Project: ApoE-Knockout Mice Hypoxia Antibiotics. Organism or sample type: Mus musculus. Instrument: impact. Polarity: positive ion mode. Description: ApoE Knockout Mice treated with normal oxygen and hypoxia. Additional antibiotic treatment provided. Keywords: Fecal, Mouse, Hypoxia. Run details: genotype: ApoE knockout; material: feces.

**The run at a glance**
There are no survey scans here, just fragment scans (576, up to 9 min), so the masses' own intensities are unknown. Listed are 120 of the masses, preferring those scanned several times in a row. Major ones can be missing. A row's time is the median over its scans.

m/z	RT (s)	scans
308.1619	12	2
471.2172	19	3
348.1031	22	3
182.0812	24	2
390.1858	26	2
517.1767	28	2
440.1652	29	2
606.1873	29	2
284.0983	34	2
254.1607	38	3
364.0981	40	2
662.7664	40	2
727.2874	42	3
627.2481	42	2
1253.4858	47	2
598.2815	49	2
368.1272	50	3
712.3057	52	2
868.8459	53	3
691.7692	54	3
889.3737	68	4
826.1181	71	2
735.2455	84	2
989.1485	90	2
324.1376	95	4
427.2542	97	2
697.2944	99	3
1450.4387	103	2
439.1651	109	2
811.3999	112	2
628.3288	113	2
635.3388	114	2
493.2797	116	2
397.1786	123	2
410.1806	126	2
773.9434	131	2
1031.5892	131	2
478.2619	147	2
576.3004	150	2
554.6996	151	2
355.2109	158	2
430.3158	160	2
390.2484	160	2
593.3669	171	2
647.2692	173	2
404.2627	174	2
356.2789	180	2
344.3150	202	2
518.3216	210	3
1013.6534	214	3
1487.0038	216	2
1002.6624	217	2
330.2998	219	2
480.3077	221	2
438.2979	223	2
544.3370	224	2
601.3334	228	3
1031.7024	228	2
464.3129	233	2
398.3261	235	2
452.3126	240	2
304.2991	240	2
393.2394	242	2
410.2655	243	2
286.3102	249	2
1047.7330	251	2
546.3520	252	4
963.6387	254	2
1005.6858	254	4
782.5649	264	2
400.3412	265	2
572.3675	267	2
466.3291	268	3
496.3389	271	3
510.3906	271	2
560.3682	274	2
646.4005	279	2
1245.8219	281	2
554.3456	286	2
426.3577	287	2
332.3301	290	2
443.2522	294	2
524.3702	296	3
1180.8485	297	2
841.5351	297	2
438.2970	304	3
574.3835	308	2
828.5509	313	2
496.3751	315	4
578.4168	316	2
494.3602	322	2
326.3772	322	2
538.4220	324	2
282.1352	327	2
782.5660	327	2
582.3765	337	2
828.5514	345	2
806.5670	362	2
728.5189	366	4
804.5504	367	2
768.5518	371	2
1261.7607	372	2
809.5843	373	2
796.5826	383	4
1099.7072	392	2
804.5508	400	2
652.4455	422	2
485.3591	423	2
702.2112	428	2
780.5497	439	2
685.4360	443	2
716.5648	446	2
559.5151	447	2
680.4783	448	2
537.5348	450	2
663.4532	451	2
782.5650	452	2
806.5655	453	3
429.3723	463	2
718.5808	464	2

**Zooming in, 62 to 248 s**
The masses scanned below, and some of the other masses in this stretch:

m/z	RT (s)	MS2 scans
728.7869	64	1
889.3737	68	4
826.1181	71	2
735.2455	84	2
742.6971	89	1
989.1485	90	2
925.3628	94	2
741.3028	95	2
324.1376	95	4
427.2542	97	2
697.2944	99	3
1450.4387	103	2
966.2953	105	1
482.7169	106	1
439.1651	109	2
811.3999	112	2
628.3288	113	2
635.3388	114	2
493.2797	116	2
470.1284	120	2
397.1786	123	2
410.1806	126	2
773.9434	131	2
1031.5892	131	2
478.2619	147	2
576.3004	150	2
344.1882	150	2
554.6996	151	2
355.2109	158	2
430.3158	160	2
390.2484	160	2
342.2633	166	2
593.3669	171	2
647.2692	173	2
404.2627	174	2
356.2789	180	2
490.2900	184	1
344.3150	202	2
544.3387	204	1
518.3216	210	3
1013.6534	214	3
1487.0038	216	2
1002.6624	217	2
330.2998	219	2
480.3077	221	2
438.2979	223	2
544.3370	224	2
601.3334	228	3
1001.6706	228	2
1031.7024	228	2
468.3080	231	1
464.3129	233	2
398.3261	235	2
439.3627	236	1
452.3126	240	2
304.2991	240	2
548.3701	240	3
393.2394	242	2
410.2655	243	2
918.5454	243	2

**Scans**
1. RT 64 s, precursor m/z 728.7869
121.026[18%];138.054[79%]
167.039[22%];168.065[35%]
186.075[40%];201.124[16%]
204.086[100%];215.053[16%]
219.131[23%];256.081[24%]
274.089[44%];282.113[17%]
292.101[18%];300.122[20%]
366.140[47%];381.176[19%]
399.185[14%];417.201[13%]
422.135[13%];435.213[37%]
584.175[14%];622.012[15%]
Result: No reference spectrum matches. No confident formula. By mass alone: 168.065 C8H10NO3+.

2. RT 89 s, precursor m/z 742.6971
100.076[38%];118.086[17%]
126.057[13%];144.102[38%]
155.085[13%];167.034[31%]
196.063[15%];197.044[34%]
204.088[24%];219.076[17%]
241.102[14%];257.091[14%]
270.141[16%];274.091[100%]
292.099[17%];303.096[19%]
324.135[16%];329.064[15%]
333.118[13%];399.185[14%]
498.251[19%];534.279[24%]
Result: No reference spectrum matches. No confident formula. By mass alone: 155.085 C12H11+, 144.102 C7H14NO2+, 118.086 C5H12NO2+, 100.076 C5H10NO+.

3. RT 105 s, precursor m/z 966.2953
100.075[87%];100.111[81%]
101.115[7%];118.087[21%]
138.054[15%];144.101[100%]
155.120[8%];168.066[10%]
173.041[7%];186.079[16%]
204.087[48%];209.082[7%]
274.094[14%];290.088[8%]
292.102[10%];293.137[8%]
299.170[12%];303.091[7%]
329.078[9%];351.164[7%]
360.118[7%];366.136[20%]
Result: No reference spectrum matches. No confident formula. By mass alone: 168.066 C8H10NO3+, 100.111 C6H14N+.

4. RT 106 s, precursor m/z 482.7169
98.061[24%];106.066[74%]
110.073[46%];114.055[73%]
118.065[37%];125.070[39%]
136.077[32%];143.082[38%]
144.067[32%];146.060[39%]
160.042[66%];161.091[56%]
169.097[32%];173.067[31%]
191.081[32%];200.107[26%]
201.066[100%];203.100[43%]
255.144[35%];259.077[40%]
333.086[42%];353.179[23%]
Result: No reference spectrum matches. No confident formula. By mass alone: 143.082 C6H11N2O2+, 118.065 C8H8N+, 114.055 C5H8NO2+, 106.066 C7H8N+, 98.061 C5H8NO+.

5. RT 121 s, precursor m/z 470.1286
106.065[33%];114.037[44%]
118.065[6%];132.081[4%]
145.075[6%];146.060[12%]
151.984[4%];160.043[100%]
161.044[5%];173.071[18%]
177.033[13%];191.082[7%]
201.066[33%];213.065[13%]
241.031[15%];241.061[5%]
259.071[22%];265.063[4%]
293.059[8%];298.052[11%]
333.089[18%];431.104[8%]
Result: Reads as calcium adduct ion (CaC15H27N4O9Na+). (p = 0.53)

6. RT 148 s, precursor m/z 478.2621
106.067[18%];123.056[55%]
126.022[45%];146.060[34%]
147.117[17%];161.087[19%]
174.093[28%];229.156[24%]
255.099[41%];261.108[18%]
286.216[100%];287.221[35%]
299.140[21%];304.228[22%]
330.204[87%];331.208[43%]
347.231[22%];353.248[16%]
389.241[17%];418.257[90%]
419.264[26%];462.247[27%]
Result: Composition C26H40NO5S+; not identified further. This scan alone may not settle the call.

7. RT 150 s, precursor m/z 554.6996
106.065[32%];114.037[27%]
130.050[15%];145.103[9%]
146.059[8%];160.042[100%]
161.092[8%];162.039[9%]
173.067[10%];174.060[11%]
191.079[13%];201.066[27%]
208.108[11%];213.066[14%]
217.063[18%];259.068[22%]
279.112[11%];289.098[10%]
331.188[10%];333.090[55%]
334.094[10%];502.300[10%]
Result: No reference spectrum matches. No confident formula. By mass alone: 161.092 C6H13N2O3+, 130.050 C5H8NO3+, 106.065 C7H8N+.

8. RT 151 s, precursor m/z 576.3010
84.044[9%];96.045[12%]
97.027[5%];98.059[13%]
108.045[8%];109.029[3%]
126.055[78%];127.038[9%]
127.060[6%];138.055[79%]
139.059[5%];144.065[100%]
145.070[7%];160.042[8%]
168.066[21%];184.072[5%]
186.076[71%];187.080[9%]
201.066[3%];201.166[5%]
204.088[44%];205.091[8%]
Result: Best ion formula, uncertain: C27H46NO12+. (p = 0.75).
Peak assignments:
- 186.076 = C8H12NO4+
- 168.066 = C8H10NO3+
- 144.065 = C6H10NO3+
- 138.055 = C7H8NO2+
- 127.038 = C6H7O3+
- 126.055 = C6H8NO2+
- 108.045 = C6H6NO+
- 98.059 = C5H8NO+
- 96.045 = C5H6NO+
- 84.044 = C4H6NO+

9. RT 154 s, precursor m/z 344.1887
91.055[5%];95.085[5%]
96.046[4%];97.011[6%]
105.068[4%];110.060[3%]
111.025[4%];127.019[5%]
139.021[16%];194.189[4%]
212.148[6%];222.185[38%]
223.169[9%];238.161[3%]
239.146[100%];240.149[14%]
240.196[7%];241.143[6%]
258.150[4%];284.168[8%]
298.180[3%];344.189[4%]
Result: Best ion formula, uncertain: C17H30NO4S+. (p = 0.57).
Peak assignments:
- 344.189 = C17H30NO4S+ precursor
- 284.168 = C15H26NO2S+
- 241.143 = C13H21O4+
- 240.196 = C14H26NO2+
- 239.146 = C14H23OS+
- 223.169 = C14H23O2+
- 222.185 = C14H24NO+
- 139.021 = C7H7OS+
- 111.025 = C6H7S+
- 97.011 = C5H5S+
- 95.085 = C7H11+

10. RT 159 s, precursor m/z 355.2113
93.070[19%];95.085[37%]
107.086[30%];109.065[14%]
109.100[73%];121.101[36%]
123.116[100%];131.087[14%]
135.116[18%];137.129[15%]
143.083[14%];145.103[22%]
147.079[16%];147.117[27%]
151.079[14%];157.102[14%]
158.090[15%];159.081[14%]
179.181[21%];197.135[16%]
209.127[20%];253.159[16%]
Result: Likely formula C19H30O6 ([M+H]+, ion C19H31O6+). (p = 0.80).
Peak assignments:
- 253.159 = C18H21O+
- 157.102 = C12H13+
- 147.117 = C11H15+
- 147.079 = C10H11O+
- 123.116 = C9H15+
- 121.101 = C9H13+
- 109.100 = C8H13+
- 109.065 = C7H9O+
- 107.086 = C8H11+
- 95.085 = C7H11+
- 93.070 = C7H9+

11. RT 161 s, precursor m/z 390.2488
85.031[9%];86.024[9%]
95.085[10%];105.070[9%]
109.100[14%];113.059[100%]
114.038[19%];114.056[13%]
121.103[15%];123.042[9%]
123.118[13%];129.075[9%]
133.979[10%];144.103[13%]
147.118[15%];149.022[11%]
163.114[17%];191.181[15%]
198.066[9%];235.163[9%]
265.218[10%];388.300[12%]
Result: Best ion formula, uncertain: C19H36NO7+. This scan alone may not settle the call.

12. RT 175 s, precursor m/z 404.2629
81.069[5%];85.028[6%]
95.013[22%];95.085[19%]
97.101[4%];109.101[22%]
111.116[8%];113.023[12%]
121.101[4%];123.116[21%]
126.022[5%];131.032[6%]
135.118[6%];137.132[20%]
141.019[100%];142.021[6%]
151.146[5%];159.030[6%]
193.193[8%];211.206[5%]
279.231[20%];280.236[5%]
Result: Likely formula C20H34O7 ([M+NH4]+, ion C20H38NO7+). This scan alone may not settle the call. (p = 0.71).
Peak assignments:
- 279.231 = C18H31O2+
- 211.206 = C14H27O+
- 141.019 = C6H5O4+
- 137.132 = C10H17+
- 123.116 = C9H15+
- 113.023 = C5H5O3+
- 111.116 = C8H15+
- 109.101 = C8H13+
- 97.101 = C7H13+
- 95.085 = C7H11+
- 95.013 = C5H3O2+
- 85.028 = C4H5O2+
Chance of each structure for C20H34O7 [M+NH4]+:
- CCCCCCCCCCCCCC(=O)OCC(O)C1OC(=O)C(O)=C1O: 0.09
- CCCCCCCCCCCCCC(=O)OCC(O)C1OC(=O)C(O)C1=O: 0.04
- CCCCCCCCCCCCOC1=C(O)C(C(O)COC(C)=O)OC1=O: 0.04
- not listed: 0.83

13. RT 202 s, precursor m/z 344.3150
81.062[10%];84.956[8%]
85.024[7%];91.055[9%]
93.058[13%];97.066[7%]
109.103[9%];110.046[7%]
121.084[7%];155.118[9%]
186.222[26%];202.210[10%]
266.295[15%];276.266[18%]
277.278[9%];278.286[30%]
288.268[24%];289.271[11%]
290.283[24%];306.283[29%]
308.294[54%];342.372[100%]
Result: Best ion formula, uncertain: C20H42NO3+.

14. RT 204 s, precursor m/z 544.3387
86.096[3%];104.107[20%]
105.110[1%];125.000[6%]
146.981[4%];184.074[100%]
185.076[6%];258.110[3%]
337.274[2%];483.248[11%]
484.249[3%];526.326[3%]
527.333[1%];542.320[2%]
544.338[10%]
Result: Probably LPC 20:4, C28H50NO7P, as [M+H]+. (p = 0.88).
Peak assignments:
- 544.338 = C28H51NO7P+ precursor
- 184.074 = C5H15NO4P+
- 125.000 = C2H6O4P+
- 104.107 = C5H14NO+

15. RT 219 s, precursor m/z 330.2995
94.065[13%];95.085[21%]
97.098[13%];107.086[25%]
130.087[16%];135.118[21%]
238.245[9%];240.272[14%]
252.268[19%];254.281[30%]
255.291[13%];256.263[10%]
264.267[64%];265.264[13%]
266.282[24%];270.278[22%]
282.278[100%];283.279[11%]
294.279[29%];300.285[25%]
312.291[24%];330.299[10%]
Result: Composition C19H40NO3+; not identified further. (p = 0.98).
Peak assignments:
- 330.299 = C19H40NO3+ precursor
- 294.279 = C19H36NO+
- 282.278 = C18H36NO+
- 270.278 = C17H36NO+
- 264.267 = C18H34N+
- 256.263 = C16H34NO+
- 252.268 = C17H34N+
- 107.086 = C8H11+
- 95.085 = C7H11+
- 94.065 = C6H8N+

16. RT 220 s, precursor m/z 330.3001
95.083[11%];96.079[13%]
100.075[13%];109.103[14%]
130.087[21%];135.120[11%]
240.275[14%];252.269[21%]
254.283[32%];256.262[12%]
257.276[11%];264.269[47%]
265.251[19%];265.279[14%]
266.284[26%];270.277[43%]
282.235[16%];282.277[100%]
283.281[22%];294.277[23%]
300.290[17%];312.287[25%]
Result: Best ion formula, uncertain: C19H40NO3+. This scan alone may not settle the call.

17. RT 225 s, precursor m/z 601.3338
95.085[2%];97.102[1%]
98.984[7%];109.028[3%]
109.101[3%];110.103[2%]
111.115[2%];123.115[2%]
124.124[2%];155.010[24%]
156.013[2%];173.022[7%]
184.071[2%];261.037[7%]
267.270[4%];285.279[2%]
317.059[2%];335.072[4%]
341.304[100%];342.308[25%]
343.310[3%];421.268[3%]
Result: Probably LPI 18:0, C27H53O12P, as [M+H]+. (p = 0.77).
Peak assignments:
- 341.304 = C21H41O3+
- 261.037 = C6H14O9P+
- 173.022 = C3H10O6P+
- 155.010 = C3H8O5P+
- 98.984 = H4O4P+

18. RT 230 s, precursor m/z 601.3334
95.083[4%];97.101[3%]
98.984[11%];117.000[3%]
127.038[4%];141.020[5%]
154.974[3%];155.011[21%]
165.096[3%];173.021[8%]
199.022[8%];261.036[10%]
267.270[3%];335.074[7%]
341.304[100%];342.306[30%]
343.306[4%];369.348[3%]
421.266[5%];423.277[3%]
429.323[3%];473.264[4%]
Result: Probably LPI 18:0, C27H53O12P, as [M+H]+. (p = 0.75).
Peak assignments:
- 473.264 = C24H42O7P+
- 341.304 = C21H41O3+
- 335.074 = C9H20O11P+
- 261.036 = C6H14O9P+
- 173.021 = C3H10O6P+
- 155.011 = C3H8O5P+
- 98.984 = H4O4P+

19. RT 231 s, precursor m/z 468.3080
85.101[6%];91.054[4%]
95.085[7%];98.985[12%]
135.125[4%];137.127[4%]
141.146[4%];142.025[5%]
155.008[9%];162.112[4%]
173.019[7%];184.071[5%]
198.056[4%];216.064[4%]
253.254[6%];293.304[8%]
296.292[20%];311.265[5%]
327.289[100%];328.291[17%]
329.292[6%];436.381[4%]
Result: Composition C22H47NO7P+; not identified further. (p = 1.00). Class: Glycerophospholipids.
Peak assignments:
- 327.289 = C20H39O3+
- 216.064 = C5H15NO6P+
- 142.025 = C2H9NO4P+
- 98.985 = H4O4P+
- 95.085 = C7H11+
- 91.054 = C7H7+
- 85.101 = C6H13+

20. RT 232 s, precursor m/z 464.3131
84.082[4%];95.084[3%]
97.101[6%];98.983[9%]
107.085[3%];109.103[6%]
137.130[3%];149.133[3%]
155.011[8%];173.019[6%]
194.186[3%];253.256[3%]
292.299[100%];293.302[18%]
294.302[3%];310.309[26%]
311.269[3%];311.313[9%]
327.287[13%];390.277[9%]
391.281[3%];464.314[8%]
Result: Tentatively the lipid LPE O-18:2 (C23H46NO6P, [M+H]+). This scan alone may not settle the call. (p = 0.57).
Peak assignments:
- 464.314 = C23H47NO6P+ precursor
- 390.277 = C20H41NO4P+
- 310.309 = C20H40NO+
- 292.299 = C20H38N+
- 155.011 = C3H8O5P+
- 97.101 = C7H13+

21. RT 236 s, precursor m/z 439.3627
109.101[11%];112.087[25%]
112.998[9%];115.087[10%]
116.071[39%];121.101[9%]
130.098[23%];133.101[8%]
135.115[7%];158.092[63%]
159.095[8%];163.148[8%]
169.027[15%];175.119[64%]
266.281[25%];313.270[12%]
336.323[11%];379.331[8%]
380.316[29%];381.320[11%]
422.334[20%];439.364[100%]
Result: Likely formula C24H46N4O3 ([M+H]+, ion C24H47N4O3+). (p = 0.94).
Peak assignments:
- 439.364 = C24H47N4O3+ precursor
- 380.316 = C23H42NO3+
- 379.331 = C23H43N2O2+
- 175.119 = C6H15N4O2+
- 163.148 = C12H19+
- 158.092 = C6H12N3O2+
- 133.101 = C10H13+
- 130.098 = C5H12N3O+
- 121.101 = C9H13+
- 116.071 = C5H10NO2+
- 115.087 = C5H11N2O+
- 112.998 = C3HN2O3+
- 112.087 = C5H10N3+
- 109.101 = C8H13+

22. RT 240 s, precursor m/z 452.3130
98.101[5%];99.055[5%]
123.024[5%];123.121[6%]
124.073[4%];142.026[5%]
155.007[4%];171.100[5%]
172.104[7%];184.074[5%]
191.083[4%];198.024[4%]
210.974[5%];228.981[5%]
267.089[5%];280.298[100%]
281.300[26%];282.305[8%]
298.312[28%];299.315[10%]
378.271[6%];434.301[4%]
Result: Composition C22H47NO6P+; not identified further.

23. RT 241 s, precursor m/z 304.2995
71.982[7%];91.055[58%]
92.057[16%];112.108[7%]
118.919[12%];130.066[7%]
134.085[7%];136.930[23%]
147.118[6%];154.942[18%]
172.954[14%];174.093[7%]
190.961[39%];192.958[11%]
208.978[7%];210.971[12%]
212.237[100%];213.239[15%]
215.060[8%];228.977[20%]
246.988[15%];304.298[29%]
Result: Composition C21H38N+; not identified further. Much of the strong signal is not assigned to this ion.

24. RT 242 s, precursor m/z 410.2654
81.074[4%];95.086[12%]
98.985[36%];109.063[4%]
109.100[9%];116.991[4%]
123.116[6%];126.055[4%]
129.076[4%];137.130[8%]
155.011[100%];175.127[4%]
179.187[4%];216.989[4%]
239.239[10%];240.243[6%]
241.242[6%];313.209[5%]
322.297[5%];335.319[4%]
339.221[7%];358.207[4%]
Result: Best ion formula, uncertain: C19H41NO6P+. This scan alone may not settle the call. (p = 0.77).
Peak assignments:
- 155.011 = C3H8O5P+
- 126.055 = C6H8NO2+
- 123.116 = C9H15+
- 98.985 = H4O4P+
- 95.086 = C7H11+

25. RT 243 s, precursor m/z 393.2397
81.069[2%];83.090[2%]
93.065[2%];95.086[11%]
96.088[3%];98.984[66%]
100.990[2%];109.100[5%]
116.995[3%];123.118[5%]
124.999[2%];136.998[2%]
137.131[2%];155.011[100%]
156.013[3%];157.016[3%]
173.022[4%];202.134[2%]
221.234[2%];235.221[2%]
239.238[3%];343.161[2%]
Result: Composition C19H38O6P+; not identified further. (p = 0.93).
Peak assignments:
- 155.011 = C3H8O5P+
- 98.984 = H4O4P+
- 95.086 = C7H11+

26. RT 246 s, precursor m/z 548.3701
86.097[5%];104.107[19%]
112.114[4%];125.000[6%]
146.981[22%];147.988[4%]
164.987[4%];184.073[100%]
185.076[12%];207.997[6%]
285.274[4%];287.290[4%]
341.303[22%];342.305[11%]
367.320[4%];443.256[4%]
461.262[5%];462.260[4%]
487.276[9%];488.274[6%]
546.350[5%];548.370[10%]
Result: Probably LPC 20:2, C28H54NO7P, as [M+H]+. (p = 0.76).
Peak assignments:
- 548.370 = C28H55NO7P+ precursor
- 341.303 = C21H41O3+
- 184.073 = C5H15NO4P+
- 125.000 = C2H6O4P+
- 104.107 = C5H14NO+
- 86.097 = C5H12N+

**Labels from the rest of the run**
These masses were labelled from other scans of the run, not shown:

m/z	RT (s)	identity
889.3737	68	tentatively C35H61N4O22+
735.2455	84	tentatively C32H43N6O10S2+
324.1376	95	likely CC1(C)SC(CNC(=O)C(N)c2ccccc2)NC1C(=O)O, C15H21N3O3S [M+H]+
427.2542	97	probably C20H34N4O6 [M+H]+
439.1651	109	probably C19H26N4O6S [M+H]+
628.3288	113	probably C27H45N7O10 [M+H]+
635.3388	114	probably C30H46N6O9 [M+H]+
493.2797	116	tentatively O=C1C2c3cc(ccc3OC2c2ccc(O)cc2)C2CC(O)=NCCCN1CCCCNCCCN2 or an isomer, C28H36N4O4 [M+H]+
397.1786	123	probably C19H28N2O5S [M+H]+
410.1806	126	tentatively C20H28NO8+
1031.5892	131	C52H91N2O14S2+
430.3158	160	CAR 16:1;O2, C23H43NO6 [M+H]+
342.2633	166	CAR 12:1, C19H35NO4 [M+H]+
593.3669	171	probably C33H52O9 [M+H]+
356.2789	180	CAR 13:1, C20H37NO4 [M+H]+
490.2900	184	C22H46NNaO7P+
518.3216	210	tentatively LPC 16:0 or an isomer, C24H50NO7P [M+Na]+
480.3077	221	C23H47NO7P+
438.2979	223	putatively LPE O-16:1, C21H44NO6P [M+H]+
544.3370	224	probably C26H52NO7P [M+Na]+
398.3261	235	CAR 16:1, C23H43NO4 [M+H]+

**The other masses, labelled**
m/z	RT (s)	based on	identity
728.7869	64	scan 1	no label
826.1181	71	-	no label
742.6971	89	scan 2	no label
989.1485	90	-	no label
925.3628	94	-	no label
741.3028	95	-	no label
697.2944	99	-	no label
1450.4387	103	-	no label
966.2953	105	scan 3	no label
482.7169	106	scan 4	no label
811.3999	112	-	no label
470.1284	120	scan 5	probably a calcium adduct ion
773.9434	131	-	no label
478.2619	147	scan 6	probably C26H40NO5S+
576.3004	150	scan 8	tentatively C27H46NO12+
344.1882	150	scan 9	tentatively C17H30NO4S+
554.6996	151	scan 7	no label
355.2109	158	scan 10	probably C19H30O6 [M+H]+
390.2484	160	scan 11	tentatively C19H36NO7+
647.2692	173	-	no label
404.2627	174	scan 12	probably C20H34O7 [M+NH4]+
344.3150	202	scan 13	tentatively C20H42NO3+
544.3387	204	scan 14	likely LPC 20:4, C28H50NO7P [M+H]+
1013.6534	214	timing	probably [2M+Na]+ of the molecule that gives 518.3216 (tentatively LPC 16:0 or an isomer)
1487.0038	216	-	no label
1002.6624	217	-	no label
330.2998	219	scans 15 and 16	C19H40NO3+
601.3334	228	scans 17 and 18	likely LPI 18:0, C27H53O12P [M+H]+
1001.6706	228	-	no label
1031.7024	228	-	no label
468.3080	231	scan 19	C22H47NO7P+
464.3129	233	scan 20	tentatively LPE O-18:2, C23H46NO6P [M+H]+
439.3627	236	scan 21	probably C24H46N4O3 [M+H]+
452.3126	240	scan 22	probably C22H47NO6P+
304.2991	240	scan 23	probably C21H38N+ (the spectrum may be mixed)
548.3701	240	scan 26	likely LPC 20:2, C28H54NO7P [M+H]+
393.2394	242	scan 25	C19H38O6P+
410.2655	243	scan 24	tentatively C19H41NO6P+
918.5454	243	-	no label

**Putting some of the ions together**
- At 210 s, 2 masses probably come from one molecule, tentatively LPC 16:0 or an isomer (C24H50NO7P): 518.3216 [M+Na]+ and 1013.6534 [2M+Na]+.